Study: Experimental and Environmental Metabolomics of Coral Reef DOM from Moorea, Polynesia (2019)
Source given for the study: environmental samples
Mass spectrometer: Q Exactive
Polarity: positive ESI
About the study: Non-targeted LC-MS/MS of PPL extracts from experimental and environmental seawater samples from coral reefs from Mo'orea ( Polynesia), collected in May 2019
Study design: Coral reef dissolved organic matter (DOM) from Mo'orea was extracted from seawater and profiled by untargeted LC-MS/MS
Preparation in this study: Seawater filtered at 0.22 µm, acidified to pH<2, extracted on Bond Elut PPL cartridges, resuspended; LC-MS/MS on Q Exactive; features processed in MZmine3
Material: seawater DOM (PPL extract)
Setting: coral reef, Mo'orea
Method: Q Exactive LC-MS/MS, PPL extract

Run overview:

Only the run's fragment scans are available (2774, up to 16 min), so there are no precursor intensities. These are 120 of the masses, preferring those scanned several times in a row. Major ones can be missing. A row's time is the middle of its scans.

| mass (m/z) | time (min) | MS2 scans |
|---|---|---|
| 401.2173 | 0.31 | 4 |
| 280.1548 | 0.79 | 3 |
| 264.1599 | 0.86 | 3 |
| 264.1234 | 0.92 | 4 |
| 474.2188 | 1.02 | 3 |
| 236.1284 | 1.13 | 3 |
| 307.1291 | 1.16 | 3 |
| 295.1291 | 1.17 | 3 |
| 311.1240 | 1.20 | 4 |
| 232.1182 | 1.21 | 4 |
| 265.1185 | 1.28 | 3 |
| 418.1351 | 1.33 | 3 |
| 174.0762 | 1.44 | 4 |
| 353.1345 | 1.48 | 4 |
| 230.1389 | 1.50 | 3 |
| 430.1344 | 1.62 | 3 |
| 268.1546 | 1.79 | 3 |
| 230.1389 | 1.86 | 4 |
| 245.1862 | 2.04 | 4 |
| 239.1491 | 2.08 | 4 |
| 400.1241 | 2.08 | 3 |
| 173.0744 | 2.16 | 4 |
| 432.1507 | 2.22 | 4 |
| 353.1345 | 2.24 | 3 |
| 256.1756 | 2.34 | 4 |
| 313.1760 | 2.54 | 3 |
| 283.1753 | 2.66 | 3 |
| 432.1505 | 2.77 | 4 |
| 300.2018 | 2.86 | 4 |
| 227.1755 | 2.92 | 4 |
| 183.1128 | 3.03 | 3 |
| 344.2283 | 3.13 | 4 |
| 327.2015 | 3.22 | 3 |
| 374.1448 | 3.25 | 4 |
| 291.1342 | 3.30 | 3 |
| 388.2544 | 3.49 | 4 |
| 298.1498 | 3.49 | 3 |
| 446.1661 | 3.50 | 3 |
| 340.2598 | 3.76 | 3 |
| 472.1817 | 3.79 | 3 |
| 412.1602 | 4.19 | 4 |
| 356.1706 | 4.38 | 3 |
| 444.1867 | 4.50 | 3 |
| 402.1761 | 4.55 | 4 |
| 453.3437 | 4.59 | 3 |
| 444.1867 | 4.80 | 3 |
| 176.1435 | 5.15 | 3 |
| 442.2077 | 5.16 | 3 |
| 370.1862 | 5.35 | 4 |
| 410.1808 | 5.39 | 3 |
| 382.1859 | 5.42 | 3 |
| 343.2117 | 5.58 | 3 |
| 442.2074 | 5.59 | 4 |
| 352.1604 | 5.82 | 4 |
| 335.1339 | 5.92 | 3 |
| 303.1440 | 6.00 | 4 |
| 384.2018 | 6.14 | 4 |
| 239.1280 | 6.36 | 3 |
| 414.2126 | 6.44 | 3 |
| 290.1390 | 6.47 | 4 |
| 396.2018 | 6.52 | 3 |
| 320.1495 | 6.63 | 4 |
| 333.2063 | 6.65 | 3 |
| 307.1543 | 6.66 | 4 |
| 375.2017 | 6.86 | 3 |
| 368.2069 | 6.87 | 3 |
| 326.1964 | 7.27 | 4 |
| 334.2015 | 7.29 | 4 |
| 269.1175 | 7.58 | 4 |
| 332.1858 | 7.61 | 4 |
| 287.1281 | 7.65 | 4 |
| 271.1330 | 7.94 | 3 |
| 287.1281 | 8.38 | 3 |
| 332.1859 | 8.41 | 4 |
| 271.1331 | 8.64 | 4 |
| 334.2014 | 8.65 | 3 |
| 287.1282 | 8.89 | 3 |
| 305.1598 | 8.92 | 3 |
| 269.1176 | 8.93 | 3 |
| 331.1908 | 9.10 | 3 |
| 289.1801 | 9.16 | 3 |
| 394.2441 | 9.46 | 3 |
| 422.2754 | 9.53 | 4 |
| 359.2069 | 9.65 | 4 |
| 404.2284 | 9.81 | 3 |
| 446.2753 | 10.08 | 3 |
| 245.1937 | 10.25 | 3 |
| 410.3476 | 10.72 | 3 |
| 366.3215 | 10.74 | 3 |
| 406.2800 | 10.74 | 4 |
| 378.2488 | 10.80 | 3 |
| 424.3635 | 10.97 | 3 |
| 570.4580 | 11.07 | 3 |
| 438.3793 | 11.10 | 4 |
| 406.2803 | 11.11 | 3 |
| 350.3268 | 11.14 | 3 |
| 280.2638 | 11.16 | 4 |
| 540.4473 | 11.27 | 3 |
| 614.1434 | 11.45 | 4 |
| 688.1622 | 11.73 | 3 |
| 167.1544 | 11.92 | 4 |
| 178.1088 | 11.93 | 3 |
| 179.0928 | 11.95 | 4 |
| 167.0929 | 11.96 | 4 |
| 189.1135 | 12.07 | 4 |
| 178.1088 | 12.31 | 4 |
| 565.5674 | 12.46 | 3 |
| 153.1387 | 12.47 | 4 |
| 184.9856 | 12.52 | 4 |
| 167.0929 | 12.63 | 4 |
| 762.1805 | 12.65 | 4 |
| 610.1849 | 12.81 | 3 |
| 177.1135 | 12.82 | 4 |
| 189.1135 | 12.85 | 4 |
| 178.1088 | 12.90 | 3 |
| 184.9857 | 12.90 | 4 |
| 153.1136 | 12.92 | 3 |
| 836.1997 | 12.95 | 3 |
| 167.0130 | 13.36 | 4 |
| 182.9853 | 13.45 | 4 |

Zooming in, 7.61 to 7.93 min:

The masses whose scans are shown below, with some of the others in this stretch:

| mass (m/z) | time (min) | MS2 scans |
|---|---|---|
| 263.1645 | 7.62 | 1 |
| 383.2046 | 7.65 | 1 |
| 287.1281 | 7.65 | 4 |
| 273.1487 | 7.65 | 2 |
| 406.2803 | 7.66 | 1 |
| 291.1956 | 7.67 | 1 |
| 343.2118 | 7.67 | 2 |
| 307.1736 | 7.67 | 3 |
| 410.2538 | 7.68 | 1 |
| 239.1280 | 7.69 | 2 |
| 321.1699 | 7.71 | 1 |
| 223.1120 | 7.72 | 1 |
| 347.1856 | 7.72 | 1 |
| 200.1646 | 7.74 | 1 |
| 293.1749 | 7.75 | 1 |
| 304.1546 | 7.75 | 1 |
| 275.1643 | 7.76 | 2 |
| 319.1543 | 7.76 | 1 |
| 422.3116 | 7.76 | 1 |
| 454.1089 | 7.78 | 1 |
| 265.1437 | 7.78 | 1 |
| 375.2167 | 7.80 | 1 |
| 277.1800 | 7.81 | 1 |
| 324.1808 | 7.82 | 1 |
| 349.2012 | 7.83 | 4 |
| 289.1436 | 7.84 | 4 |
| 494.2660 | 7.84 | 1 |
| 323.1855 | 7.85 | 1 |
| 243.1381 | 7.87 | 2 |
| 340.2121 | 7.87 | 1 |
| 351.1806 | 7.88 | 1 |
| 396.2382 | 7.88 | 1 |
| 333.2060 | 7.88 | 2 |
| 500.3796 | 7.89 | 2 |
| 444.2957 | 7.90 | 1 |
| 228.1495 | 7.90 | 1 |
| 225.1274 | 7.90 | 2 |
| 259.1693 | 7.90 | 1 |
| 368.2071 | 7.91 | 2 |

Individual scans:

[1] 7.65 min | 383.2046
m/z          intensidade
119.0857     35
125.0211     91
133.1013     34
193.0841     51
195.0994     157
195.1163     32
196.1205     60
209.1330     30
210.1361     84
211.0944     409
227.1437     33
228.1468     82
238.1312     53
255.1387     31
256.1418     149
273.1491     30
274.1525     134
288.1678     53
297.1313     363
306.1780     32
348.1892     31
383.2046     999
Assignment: Ion formula C18H32NaO7+; adduct and structure open. This ion alone may not settle the call.
Assigned peaks: 119.0857: C9H11+; 125.0211: C4H6NaO3+; 133.1013: C10H13+; 193.0841: C9H14NaO3+; 195.0994: C9H16NaO3+; 195.1163: C15H15+; 209.1330: C16H17+; 211.0944: C9H16NaO4+; 227.1437: C16H19O+; 255.1387: C17H19O2+; 273.1491: C17H21O3+; 297.1313: C13H22NaO6+ loss of C5H10O; 383.2046: C18H32NaO7+ precursor

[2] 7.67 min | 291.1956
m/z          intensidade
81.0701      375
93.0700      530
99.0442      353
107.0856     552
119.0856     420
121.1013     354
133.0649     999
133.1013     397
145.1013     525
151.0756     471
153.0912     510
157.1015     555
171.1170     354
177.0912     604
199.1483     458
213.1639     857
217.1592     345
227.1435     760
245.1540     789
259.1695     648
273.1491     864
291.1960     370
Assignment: Ion formula C18H27O3+; adduct and structure open.
Assigned peaks: 81.0701: C6H9+; 93.0700: C7H9+; 99.0442: C5H7O2+; 107.0856: C8H11+; 119.0856: C9H11+; 121.1013: C9H13+; 133.0649: C9H9O+; 133.1013: C10H13+; 145.1013: C11H13+; 151.0756: C9H11O2+; 153.0912: C9H13O2+; 157.1015: C12H13+; 171.1170: C13H15+; 177.0912: C11H13O2+; 199.1483: C15H19+ loss of C3H8O3; 213.1639: C16H21+ loss of C2H6O3; 217.1592: C15H21O+ loss of C3H6O2; 227.1435: C16H19O+; 245.1540: C16H21O2+ loss of C2H6O; 259.1695: C17H23O2+ loss of CH4O; 291.1960: C18H27O3+ precursor

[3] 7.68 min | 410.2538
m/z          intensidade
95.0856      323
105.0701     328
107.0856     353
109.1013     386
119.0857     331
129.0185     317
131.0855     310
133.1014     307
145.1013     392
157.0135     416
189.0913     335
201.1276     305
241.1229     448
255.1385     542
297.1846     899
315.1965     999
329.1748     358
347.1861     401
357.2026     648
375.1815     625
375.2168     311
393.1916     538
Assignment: Ion C22H36NO6+, likely [M+NH4]+ of C22H32O6; structure open.
Assigned peaks: 95.0856: C7H11+; 105.0701: C8H9+; 107.0856: C8H11+; 109.1013: C8H13+; 119.0857: C9H11+; 129.0185: C5H5O4+; 131.0855: C10H11+; 133.1014: C10H13+; 145.1013: C11H13+; 157.0135: C6H5O5+; 189.0913: C12H13O2+; 201.1276: C14H17O+; 297.1846: C20H25O2+; 315.1965: C20H27O3+; 329.1748: C20H25O4+; 347.1861: C20H27O5+; 375.2168: C22H31O5+ loss of H2O + NH3

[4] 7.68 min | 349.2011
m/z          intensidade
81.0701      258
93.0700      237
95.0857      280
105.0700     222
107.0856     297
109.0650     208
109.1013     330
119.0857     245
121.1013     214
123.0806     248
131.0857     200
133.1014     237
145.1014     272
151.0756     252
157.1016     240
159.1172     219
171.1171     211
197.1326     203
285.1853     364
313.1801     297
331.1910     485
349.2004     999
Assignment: Ion formula C20H29O5+; adduct and structure open.
Assigned peaks: 81.0701: C6H9+; 93.0700: C7H9+; 95.0857: C7H11+; 105.0700: C8H9+; 107.0856: C8H11+; 109.0650: C7H9O+; 109.1013: C8H13+; 119.0857: C9H11+; 121.1013: C9H13+; 123.0806: C8H11O+; 131.0857: C10H11+; 133.1014: C10H13+; 145.1014: C11H13+; 151.0756: C9H11O2+; 157.1016: C12H13+; 159.1172: C12H15+; 171.1171: C13H15+; 197.1326: C15H17+; 285.1853: C19H25O2+ loss of CH2O2 + H2O; 313.1801: C20H25O3+ loss of 2 H2O; 331.1910: C20H27O4+ loss of H2O; 349.2004: C20H29O5+ precursor

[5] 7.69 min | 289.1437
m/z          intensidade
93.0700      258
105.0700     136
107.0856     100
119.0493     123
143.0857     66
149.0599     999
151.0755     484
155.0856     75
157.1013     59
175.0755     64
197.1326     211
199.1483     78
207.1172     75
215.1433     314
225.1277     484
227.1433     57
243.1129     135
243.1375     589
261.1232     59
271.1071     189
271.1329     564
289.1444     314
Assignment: Ion formula C17H21O4+; adduct and structure open.
Assigned peaks: 93.0700: C7H9+; 105.0700: C8H9+; 107.0856: C8H11+; 119.0493: C8H7O+; 143.0857: C11H11+; 149.0599: C9H9O2+; 151.0755: C9H11O2+; 155.0856: C12H11+; 157.1013: C12H13+; 175.0755: C11H11O2+; 197.1326: C15H17+ loss of C2H4O4; 199.1483: C15H19+ loss of C2H2O4; 207.1172: C16H15+; 215.1433: C15H19O+ loss of C2H2O3; 225.1277: C16H17O+ loss of CH2O2 + H2O; 227.1433: C16H19O+ loss of CH2O3; 243.1375: C16H19O2+ loss of CH2O2; 271.1329: C17H19O3+ loss of H2O; 289.1444: C17H21O4+ precursor

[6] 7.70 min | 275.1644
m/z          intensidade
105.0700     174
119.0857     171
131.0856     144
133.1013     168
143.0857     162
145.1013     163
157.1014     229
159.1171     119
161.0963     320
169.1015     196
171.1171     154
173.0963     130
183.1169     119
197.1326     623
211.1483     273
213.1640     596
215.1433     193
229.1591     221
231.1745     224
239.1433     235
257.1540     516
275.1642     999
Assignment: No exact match. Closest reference: Damsin, C=C1C(=O)OC2C1CCC(C)C1CCC(=O)C12C ([M+H]+ 249.1485), shifted by +26.0157 (+C2H2). (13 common, 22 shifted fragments) So [M+H]+ of C17H22O3. Reads as C2H2 more (two carbons and a double bond). The link is tentative.
Assigned peaks: 105.0700: C8H9+; 119.0857: C9H11+; 131.0856: C10H11+; 133.1013: C10H13+; 143.0857: C11H11+; 145.1013: C11H13+; 157.1014: C12H13+; 159.1171: C12H15+; 161.0963: C11H13O+; 169.1015: C13H13+; 171.1171: C13H15+; 173.0963: C12H13O+; 183.1169: C14H15+ loss of C3H8O3; 197.1326: C15H17+ loss of C2H6O3; 211.1483: C16H19+ loss of CH2O2 + H2O; 213.1640: C16H21+ loss of CH2O3; 215.1433: C15H19O+ loss of C2H4O2; 229.1591: C16H21O+ loss of CH2O2; 239.1433: C17H19O+ loss of 2 H2O; 257.1540: C17H21O2+ loss of H2O; 275.1642: C17H23O3+ precursor

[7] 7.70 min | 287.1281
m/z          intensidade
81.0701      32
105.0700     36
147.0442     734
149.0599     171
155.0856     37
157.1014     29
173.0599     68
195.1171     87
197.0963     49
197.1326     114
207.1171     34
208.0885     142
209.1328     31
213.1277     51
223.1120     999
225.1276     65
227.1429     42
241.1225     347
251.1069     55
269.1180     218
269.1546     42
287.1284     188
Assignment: Ion formula C17H19O4+; adduct and structure open.
Assigned peaks: 147.0442: C9H7O2+; 149.0599: C9H9O2+; 173.0599: C11H9O2+; 195.1171: C15H15+ loss of C2H4O4; 197.0963: C14H13O+ loss of C3H6O3; 197.1326: C15H17+ loss of C2H2O4; 208.0885: C15H12O+•; 213.1277: C15H17O+ loss of C2H2O3; 223.1120: C16H15O+ loss of CH2O2 + H2O; 225.1276: C16H17O+ loss of CH2O3; 241.1225: C16H17O2+ loss of CH2O2; 251.1069: C17H15O2+ loss of 2 H2O; 269.1180: C17H17O3+ loss of H2O; 287.1284: C17H19O4+ precursor

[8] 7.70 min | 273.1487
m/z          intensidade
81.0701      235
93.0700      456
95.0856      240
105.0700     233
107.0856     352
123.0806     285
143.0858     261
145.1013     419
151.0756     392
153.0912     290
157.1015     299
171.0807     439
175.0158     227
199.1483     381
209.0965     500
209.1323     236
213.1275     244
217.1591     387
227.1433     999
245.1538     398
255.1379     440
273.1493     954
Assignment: Ion formula C17H21O3+; adduct and structure open.
Assigned peaks: 81.0701: C6H9+; 93.0700: C7H9+; 95.0856: C7H11+; 105.0700: C8H9+; 107.0856: C8H11+; 123.0806: C8H11O+; 143.0858: C11H11+; 145.1013: C11H13+; 151.0756: C9H11O2+; 153.0912: C9H13O2+; 157.1015: C12H13+; 171.0807: C12H11O+; 199.1483: C15H19+ loss of C2H2O3; 209.0965: C15H13O+; 209.1323: C16H17+ loss of CH2O2 + H2O; 213.1275: C15H17O+ loss of C2H4O2; 217.1591: C15H21O+ loss of C2O2; 227.1433: C16H19O+ loss of CH2O2; 245.1538: C16H21O2+ loss of CO; 255.1379: C17H19O2+ loss of H2O; 273.1493: C17H21O3+ precursor

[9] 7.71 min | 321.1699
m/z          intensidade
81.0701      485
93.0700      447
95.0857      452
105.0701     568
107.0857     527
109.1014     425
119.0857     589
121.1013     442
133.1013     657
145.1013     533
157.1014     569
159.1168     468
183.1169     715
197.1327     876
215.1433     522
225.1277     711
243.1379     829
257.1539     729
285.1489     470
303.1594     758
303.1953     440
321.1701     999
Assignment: Ion C18H25O5+, likely [M+H]+ of C18H24O5; structure open.
Assigned peaks: 81.0701: C6H9+; 93.0700: C7H9+; 95.0857: C7H11+; 105.0701: C8H9+; 107.0857: C8H11+; 109.1014: C8H13+; 119.0857: C9H11+; 121.1013: C9H13+; 133.1013: C10H13+; 145.1013: C11H13+; 157.1014: C12H13+; 159.1168: C12H15+; 183.1169: C14H15+; 197.1327: C15H17+; 215.1433: C15H19O+; 225.1277: C16H17O+; 243.1379: C16H19O2+ loss of C2H6O3; 257.1539: C17H21O2+ loss of CH2O2 + H2O; 285.1489: C18H21O3+ loss of 2 H2O; 303.1594: C18H23O4+ loss of H2O; 321.1701: C18H25O5+ precursor

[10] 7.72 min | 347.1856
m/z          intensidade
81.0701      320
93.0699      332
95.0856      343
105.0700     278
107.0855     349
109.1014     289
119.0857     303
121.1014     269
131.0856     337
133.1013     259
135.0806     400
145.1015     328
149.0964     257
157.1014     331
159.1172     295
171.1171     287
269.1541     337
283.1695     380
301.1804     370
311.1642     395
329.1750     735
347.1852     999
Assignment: Ion formula C20H27O5+; adduct and structure open.
Assigned peaks: 81.0701: C6H9+; 93.0699: C7H9+; 95.0856: C7H11+; 105.0700: C8H9+; 107.0855: C8H11+; 109.1014: C8H13+; 119.0857: C9H11+; 121.1014: C9H13+; 131.0856: C10H11+; 133.1013: C10H13+; 135.0806: C9H11O+; 145.1015: C11H13+; 149.0964: C10H13O+; 157.1014: C12H13+; 159.1172: C12H15+; 171.1171: C13H15+; 269.1541: C18H21O2+ loss of C2H6O3; 283.1695: C19H23O2+ loss of CH2O2 + H2O; 301.1804: C19H25O3+ loss of CH2O2; 311.1642: C20H23O3+ loss of 2 H2O; 329.1750: C20H25O4+ loss of H2O; 347.1852: C20H27O5+ precursor

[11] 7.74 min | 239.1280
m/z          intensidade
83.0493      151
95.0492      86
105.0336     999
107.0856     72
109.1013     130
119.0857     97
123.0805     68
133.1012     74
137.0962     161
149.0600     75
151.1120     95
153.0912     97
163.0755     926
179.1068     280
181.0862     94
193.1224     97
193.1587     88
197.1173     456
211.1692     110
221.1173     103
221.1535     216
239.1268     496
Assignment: Ion C13H19O4+, likely [M+H]+ of C13H18O4; structure open.
Assigned peaks: 83.0493: C5H7O+; 95.0492: C6H7O+; 105.0336: C7H5O+; 107.0856: C8H11+; 109.1013: C8H13+; 119.0857: C9H11+; 123.0805: C8H11O+; 133.1012: C10H13+; 137.0962: C9H13O+; 149.0600: C9H9O2+ loss of C4H10O2; 151.1120: C10H15O+ loss of C3H4O3; 153.0912: C9H13O2+ loss of C4H6O2; 163.0755: C10H11O2+ loss of C3H8O2; 179.1068: C11H15O2+ loss of C2H4O2; 181.0862: C10H13O3+ loss of C3H6O; 193.1224: C12H17O2+ loss of CH2O2; 197.1173: C11H17O3+ loss of C2H2O; 221.1173: C13H17O3+ loss of H2O; 239.1268: C13H19O4+ precursor

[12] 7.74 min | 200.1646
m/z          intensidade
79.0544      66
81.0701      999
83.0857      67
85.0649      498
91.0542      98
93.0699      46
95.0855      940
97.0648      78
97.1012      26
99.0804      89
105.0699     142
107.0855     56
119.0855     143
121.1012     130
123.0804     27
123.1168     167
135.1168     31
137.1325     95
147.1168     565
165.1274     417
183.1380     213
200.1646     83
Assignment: Ion formula C11H22NO2+; adduct and structure open.
Assigned peaks: 79.0544: C6H7+; 81.0701: C6H9+; 83.0857: C6H11+; 85.0649: C5H9O+; 91.0542: C7H7+; 93.0699: C7H9+; 95.0855: C7H11+; 97.0648: C6H9O+; 99.0804: C6H11O+; 105.0699: C8H9+; 107.0855: C8H11+; 119.0855: C9H11+; 121.1012: C9H13+; 123.1168: C9H15+ loss of C2H7NO2; 137.1325: C10H17+ loss of CH5NO2; 147.1168: C11H15+ loss of 2 H2O + NH3; 165.1274: C11H17O+ loss of H2O + NH3; 183.1380: C11H19O2+ loss of NH3; 200.1646: C11H22NO2+ precursor

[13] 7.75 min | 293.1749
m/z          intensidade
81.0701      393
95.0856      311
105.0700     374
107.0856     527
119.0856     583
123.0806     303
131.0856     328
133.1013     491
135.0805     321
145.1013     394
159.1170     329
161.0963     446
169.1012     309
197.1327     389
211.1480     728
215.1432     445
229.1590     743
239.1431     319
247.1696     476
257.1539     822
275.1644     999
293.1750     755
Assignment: Ion formula C17H25O4+; adduct and structure open.
Assigned peaks: 81.0701: C6H9+; 95.0856: C7H11+; 105.0700: C8H9+; 107.0856: C8H11+; 119.0856: C9H11+; 123.0806: C8H11O+; 131.0856: C10H11+; 133.1013: C10H13+; 135.0805: C9H11O+; 145.1013: C11H13+; 159.1170: C12H15+; 161.0963: C11H13O+; 197.1327: C15H17+; 211.1480: C16H19+; 215.1432: C15H19O+ loss of C2H6O3; 229.1590: C16H21O+ loss of CH2O2 + H2O; 239.1431: C17H19O+ loss of 3 H2O; 247.1696: C16H23O2+ loss of CH2O2; 257.1539: C17H21O2+ loss of 2 H2O; 275.1644: C17H23O3+ loss of H2O; 293.1750: C17H25O4+ precursor

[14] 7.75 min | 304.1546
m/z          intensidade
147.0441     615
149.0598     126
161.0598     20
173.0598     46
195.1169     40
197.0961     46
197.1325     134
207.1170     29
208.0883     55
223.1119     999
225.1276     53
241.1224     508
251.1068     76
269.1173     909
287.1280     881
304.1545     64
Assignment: Ion C17H22NO4+, likely [M+NH4]+ of C17H18O4; structure open.
Assigned peaks: 147.0441: C9H7O2+; 149.0598: C9H9O2+; 173.0598: C11H9O2+; 197.0961: C14H13O+; 197.1325: C15H17+; 223.1119: C16H15O+; 225.1276: C16H17O+ loss of CH5NO3; 241.1224: C16H17O2+ loss of CH5NO2; 251.1068: C17H15O2+ loss of 2 H2O + NH3; 269.1173: C17H17O3+ loss of H2O + NH3; 287.1280: C17H19O4+ loss of NH3; 304.1545: C17H22NO4+ precursor

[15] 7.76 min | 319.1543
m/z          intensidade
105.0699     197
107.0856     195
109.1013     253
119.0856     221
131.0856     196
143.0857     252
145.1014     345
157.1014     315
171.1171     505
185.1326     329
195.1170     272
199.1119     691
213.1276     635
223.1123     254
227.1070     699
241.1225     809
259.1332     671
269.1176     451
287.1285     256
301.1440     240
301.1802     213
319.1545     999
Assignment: Ion formula C18H23O5+; adduct and structure open.
Assigned peaks: 105.0699: C8H9+; 107.0856: C8H11+; 109.1013: C8H13+; 119.0856: C9H11+; 131.0856: C10H11+; 143.0857: C11H11+; 145.1014: C11H13+; 157.1014: C12H13+; 171.1171: C13H15+; 185.1326: C14H17+; 195.1170: C15H15+; 199.1119: C14H15O+; 213.1276: C15H17O+; 223.1123: C16H15O+; 227.1070: C15H15O2+ loss of C3H8O3; 241.1225: C16H17O2+ loss of C2H6O3; 259.1332: C16H19O3+ loss of C2H4O2; 269.1176: C17H17O3+; 287.1285: C17H19O4+ loss of CH4O; 301.1440: C18H21O4+ loss of H2O; 319.1545: C18H23O5+ precursor

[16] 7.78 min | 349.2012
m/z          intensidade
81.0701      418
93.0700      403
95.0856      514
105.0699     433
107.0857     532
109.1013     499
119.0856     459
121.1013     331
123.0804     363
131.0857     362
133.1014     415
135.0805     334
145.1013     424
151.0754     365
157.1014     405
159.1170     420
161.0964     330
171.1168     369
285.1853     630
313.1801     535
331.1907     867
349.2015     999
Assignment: Ion C20H29O5+, likely [M+H]+ of C20H28O5; structure open.
Assigned peaks: 81.0701: C6H9+; 93.0700: C7H9+; 95.0856: C7H11+; 105.0699: C8H9+; 107.0857: C8H11+; 109.1013: C8H13+; 119.0856: C9H11+; 121.1013: C9H13+; 123.0804: C8H11O+; 131.0857: C10H11+; 133.1014: C10H13+; 135.0805: C9H11O+; 145.1013: C11H13+; 151.0754: C9H11O2+; 157.1014: C12H13+; 159.1170: C12H15+; 161.0964: C11H13O+; 171.1168: C13H15+; 285.1853: C19H25O2+ loss of CH2O2 + H2O; 313.1801: C20H25O3+ loss of 2 H2O; 331.1907: C20H27O4+ loss of H2O; 349.2015: C20H29O5+ precursor

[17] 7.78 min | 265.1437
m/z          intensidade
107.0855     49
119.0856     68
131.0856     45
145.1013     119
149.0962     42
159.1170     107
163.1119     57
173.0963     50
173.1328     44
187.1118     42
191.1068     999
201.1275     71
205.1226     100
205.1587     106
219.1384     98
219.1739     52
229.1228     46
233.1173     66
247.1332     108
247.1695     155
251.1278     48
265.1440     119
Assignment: Ion formula C15H21O4+; adduct and structure open.
Assigned peaks: 107.0855: C8H11+; 119.0856: C9H11+; 131.0856: C10H11+; 145.1013: C11H13+; 149.0962: C10H13O+; 159.1170: C12H15+; 163.1119: C11H15O+; 173.0963: C12H13O+ loss of C3H8O3; 173.1328: C13H17+ loss of C2H4O4; 187.1118: C13H15O+ loss of C2H6O3; 191.1068: C12H15O2+ loss of C3H6O2; 201.1275: C14H17O+ loss of CH2O2 + H2O; 205.1226: C13H17O2+ loss of C2H4O2; 219.1384: C14H19O2+ loss of CH2O2; 229.1228: C15H17O2+ loss of 2 H2O; 233.1173: C14H17O3+ loss of CH4O; 247.1332: C15H19O3+ loss of H2O; 251.1278: C14H19O4+ loss of CH2; 265.1440: C15H21O4+ precursor

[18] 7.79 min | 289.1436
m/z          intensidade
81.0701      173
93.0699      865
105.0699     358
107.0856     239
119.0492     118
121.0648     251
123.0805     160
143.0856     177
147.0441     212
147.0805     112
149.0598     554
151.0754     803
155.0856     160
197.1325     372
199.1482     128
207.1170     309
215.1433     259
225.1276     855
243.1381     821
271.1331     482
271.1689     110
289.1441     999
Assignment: Ion formula C17H21O4+; adduct and structure open.
Assigned peaks: 81.0701: C6H9+; 93.0699: C7H9+; 105.0699: C8H9+; 107.0856: C8H11+; 119.0492: C8H7O+; 121.0648: C8H9O+; 123.0805: C8H11O+; 143.0856: C11H11+; 147.0441: C9H7O2+; 147.0805: C10H11O+; 149.0598: C9H9O2+; 151.0754: C9H11O2+; 155.0856: C12H11+; 197.1325: C15H17+ loss of C2H4O4; 199.1482: C15H19+ loss of C2H2O4; 207.1170: C16H15+; 215.1433: C15H19O+ loss of C2H2O3; 225.1276: C16H17O+ loss of CH2O2 + H2O; 243.1381: C16H19O2+ loss of CH2O2; 271.1331: C17H19O3+ loss of H2O; 289.1441: C17H21O4+ precursor

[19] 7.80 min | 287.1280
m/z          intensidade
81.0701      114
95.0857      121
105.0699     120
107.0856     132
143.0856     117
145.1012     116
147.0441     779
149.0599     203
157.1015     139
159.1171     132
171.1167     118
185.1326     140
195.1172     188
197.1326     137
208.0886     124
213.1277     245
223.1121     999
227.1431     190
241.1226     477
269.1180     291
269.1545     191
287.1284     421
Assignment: Ion formula C17H19O4+; adduct and structure open.
Assigned peaks: 81.0701: C6H9+; 95.0857: C7H11+; 105.0699: C8H9+; 107.0856: C8H11+; 143.0856: C11H11+; 145.1012: C11H13+; 147.0441: C9H7O2+; 149.0599: C9H9O2+; 157.1015: C12H13+; 159.1171: C12H15+; 171.1167: C13H15+; 185.1326: C14H17+; 195.1172: C15H15+ loss of C2H4O4; 197.1326: C15H17+ loss of C2H2O4; 208.0886: C15H12O+•; 213.1277: C15H17O+ loss of C2H2O3; 223.1121: C16H15O+ loss of CH2O2 + H2O; 241.1226: C16H17O2+ loss of CH2O2; 269.1180: C17H17O3+ loss of H2O; 287.1284: C17H19O4+ precursor

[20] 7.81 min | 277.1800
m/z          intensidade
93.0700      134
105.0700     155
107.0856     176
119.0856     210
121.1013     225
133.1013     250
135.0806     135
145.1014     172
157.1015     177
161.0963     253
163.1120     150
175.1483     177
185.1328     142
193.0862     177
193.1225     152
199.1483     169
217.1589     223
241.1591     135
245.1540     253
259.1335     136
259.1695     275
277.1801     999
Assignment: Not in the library, but it fragments like Eremofortin B (C=C(C)C1CC2(C)C(=CC1=O)C1OC1C(O)C2C) offset by +28.0313 = +C2H4. 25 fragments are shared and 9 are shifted. So [M+H]+ of C17H24O3. The formula is firmer than the structure.
Assigned peaks: 93.0700: C7H9+; 105.0700: C8H9+; 107.0856: C8H11+; 119.0856: C9H11+; 121.1013: C9H13+; 133.1013: C10H13+; 135.0806: C9H11O+; 145.1014: C11H13+; 157.1015: C12H13+; 161.0963: C11H13O+; 163.1120: C11H15O+; 175.1483: C13H19+; 185.1328: C14H17+ loss of C3H8O3; 193.0862: C11H13O3+ loss of C6H12; 199.1483: C15H19+ loss of C2H6O3; 217.1589: C15H21O+ loss of C2H4O2; 241.1591: C17H21O+ loss of 2 H2O; 259.1695: C17H23O2+ loss of H2O; 277.1801: C17H25O3+ precursor

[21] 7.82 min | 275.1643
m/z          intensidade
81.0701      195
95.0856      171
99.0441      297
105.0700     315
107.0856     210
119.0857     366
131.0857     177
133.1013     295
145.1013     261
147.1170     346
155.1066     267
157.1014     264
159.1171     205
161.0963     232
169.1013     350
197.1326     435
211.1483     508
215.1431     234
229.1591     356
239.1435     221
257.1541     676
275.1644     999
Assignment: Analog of Damsin (C=C1C(=O)OC2C1CCC(C)C1CCC(=O)C12C); mass difference +26.0157, +C2H2. (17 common, 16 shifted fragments) Formula C17H22O3, [M+H]+. The formula is firmer than the structure.
Assigned peaks: 81.0701: C6H9+; 95.0856: C7H11+; 105.0700: C8H9+; 107.0856: C8H11+; 119.0857: C9H11+; 131.0857: C10H11+; 133.1013: C10H13+; 145.1013: C11H13+; 147.1170: C11H15+; 157.1014: C12H13+; 159.1171: C12H15+; 161.0963: C11H13O+; 169.1013: C13H13+; 197.1326: C15H17+ loss of C2H6O3; 211.1483: C16H19+ loss of CH2O2 + H2O; 215.1431: C15H19O+ loss of C2H4O2; 229.1591: C16H21O+ loss of CH2O2; 239.1435: C17H19O+ loss of 2 H2O; 257.1541: C17H21O2+ loss of H2O; 275.1644: C17H23O3+ precursor

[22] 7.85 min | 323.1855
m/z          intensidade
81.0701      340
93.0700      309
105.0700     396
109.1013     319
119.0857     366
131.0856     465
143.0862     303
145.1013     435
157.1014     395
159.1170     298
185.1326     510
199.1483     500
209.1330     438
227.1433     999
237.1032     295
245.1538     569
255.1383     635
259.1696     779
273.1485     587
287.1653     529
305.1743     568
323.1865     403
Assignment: Ion formula C18H27O5+; adduct and structure open.
Assigned peaks: 81.0701: C6H9+; 93.0700: C7H9+; 105.0700: C8H9+; 109.1013: C8H13+; 119.0857: C9H11+; 131.0856: C10H11+; 143.0862: C11H11+; 145.1013: C11H13+; 157.1014: C12H13+; 159.1170: C12H15+; 185.1326: C14H17+; 199.1483: C15H19+; 209.1330: C16H17+; 227.1433: C16H19O+; 245.1538: C16H21O2+ loss of C2H6O3; 255.1383: C17H19O2+; 259.1696: C17H23O2+ loss of CH2O2 + H2O; 273.1485: C17H21O3+; 287.1653: C18H23O3+ loss of 2 H2O; 305.1743: C18H25O4+ loss of H2O; 323.1865: C18H27O5+ precursor

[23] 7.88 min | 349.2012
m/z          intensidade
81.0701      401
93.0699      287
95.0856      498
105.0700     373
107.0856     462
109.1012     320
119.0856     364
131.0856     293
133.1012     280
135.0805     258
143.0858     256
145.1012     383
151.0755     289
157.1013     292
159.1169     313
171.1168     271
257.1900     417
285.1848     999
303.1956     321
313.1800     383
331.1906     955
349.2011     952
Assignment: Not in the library, but it fragments like 3,8,12,16-tetramethyl-7,18-dioxatricyclo[13.3.0.06,8]octadeca-2,11,15-trien-17-one (CC1=CCCC2(C)OC2CCC(C)=CC2OC(=O)C(C)=C2CC1) offset by +31.9898 = +O2. 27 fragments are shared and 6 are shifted. Formula C20H28O5, [M+H]+. The formula is firmer than the structure.
Assigned peaks: 81.0701: C6H9+; 93.0699: C7H9+; 95.0856: C7H11+; 105.0700: C8H9+; 107.0856: C8H11+; 109.1012: C8H13+; 119.0856: C9H11+; 131.0856: C10H11+; 133.1012: C10H13+; 135.0805: C9H11O+; 145.1012: C11H13+; 151.0755: C9H11O2+; 157.1013: C12H13+; 159.1169: C12H15+; 171.1168: C13H15+; 257.1900: C18H25O+ loss of C2H4O4; 285.1848: C19H25O2+ loss of CH2O2 + H2O; 303.1956: C19H27O3+ loss of CH2O2; 313.1800: C20H25O3+ loss of 2 H2O; 331.1906: C20H27O4+ loss of H2O; 349.2011: C20H29O5+ precursor

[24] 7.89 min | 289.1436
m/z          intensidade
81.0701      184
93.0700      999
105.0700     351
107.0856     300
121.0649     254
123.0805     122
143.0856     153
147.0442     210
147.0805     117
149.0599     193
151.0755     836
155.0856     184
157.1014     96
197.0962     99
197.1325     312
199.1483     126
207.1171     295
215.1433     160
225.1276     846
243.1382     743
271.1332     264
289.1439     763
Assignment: Ion formula C17H21O4+; adduct and structure open.
Assigned peaks: 81.0701: C6H9+; 93.0700: C7H9+; 105.0700: C8H9+; 107.0856: C8H11+; 121.0649: C8H9O+; 123.0805: C8H11O+; 143.0856: C11H11+; 147.0442: C9H7O2+; 147.0805: C10H11O+; 149.0599: C9H9O2+; 151.0755: C9H11O2+; 155.0856: C12H11+; 157.1014: C12H13+; 197.0962: C14H13O+ loss of C3H8O3; 197.1325: C15H17+ loss of C2H4O4; 199.1483: C15H19+ loss of C2H2O4; 207.1171: C16H15+; 215.1433: C15H19O+ loss of C2H2O3; 225.1276: C16H17O+ loss of CH2O2 + H2O; 243.1382: C16H19O2+ loss of CH2O2; 271.1332: C17H19O3+ loss of H2O; 289.1439: C17H21O4+ precursor

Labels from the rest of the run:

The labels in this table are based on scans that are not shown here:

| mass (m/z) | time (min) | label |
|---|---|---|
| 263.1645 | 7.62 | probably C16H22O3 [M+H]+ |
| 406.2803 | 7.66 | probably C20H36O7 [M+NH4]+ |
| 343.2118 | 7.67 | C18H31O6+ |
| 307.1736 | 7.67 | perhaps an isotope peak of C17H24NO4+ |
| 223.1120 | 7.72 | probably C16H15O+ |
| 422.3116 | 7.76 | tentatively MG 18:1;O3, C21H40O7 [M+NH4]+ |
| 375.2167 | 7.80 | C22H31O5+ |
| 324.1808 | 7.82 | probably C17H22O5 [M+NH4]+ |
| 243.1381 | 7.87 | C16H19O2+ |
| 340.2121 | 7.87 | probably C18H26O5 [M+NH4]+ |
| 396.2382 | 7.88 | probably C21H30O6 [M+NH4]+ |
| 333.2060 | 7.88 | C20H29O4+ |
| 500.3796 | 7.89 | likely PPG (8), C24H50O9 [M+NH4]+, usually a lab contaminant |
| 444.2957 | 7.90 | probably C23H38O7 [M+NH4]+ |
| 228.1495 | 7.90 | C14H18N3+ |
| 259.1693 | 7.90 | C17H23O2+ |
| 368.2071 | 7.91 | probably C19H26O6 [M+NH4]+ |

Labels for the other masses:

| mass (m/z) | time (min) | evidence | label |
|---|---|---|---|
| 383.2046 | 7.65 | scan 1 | probably C18H32NaO7+ |
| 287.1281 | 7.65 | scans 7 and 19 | C17H19O4+ |
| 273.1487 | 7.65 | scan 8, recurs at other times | C17H21O3+ (perhaps background, or a peak's tail) |
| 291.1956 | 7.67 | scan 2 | C18H27O3+ |
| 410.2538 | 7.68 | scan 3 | probably C22H32O6 [M+NH4]+ |
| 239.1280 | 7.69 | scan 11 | probably C13H18O4 [M+H]+ |
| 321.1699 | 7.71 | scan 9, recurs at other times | probably C18H24O5 [M+H]+ (perhaps background, or a peak's tail) |
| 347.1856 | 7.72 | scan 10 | C20H27O5+ |
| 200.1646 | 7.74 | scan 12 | C11H22NO2+ |
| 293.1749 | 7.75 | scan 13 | C17H25O4+ |
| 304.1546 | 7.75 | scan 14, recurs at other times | probably C17H18O4 [M+NH4]+ (perhaps background, or a peak's tail) |
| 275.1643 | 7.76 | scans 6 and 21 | probably C17H22O3 [M+H]+ |
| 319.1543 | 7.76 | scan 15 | C18H23O5+ |
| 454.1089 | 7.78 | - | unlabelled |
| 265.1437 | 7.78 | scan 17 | C15H21O4+ |
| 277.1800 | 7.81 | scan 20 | probably C17H24O3 [M+H]+ |
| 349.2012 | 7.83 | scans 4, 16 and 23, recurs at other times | probably C20H28O5 [M+H]+ (perhaps background, or a peak's tail) |
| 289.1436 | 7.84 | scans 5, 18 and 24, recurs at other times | C17H21O4+ (perhaps background, or a peak's tail) |
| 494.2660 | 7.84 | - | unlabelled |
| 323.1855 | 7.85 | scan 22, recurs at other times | C18H27O5+ (perhaps background, or a peak's tail) |
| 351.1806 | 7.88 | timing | probably [M+H]+ of the molecule that gives 368.2071 (C19H26O6) |
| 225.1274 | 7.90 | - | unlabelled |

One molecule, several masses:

- At 7.91 min, 2 masses probably come from one molecule, C19H26O6: 368.2071 [M+NH4]+ and 351.1806 [M+H]+.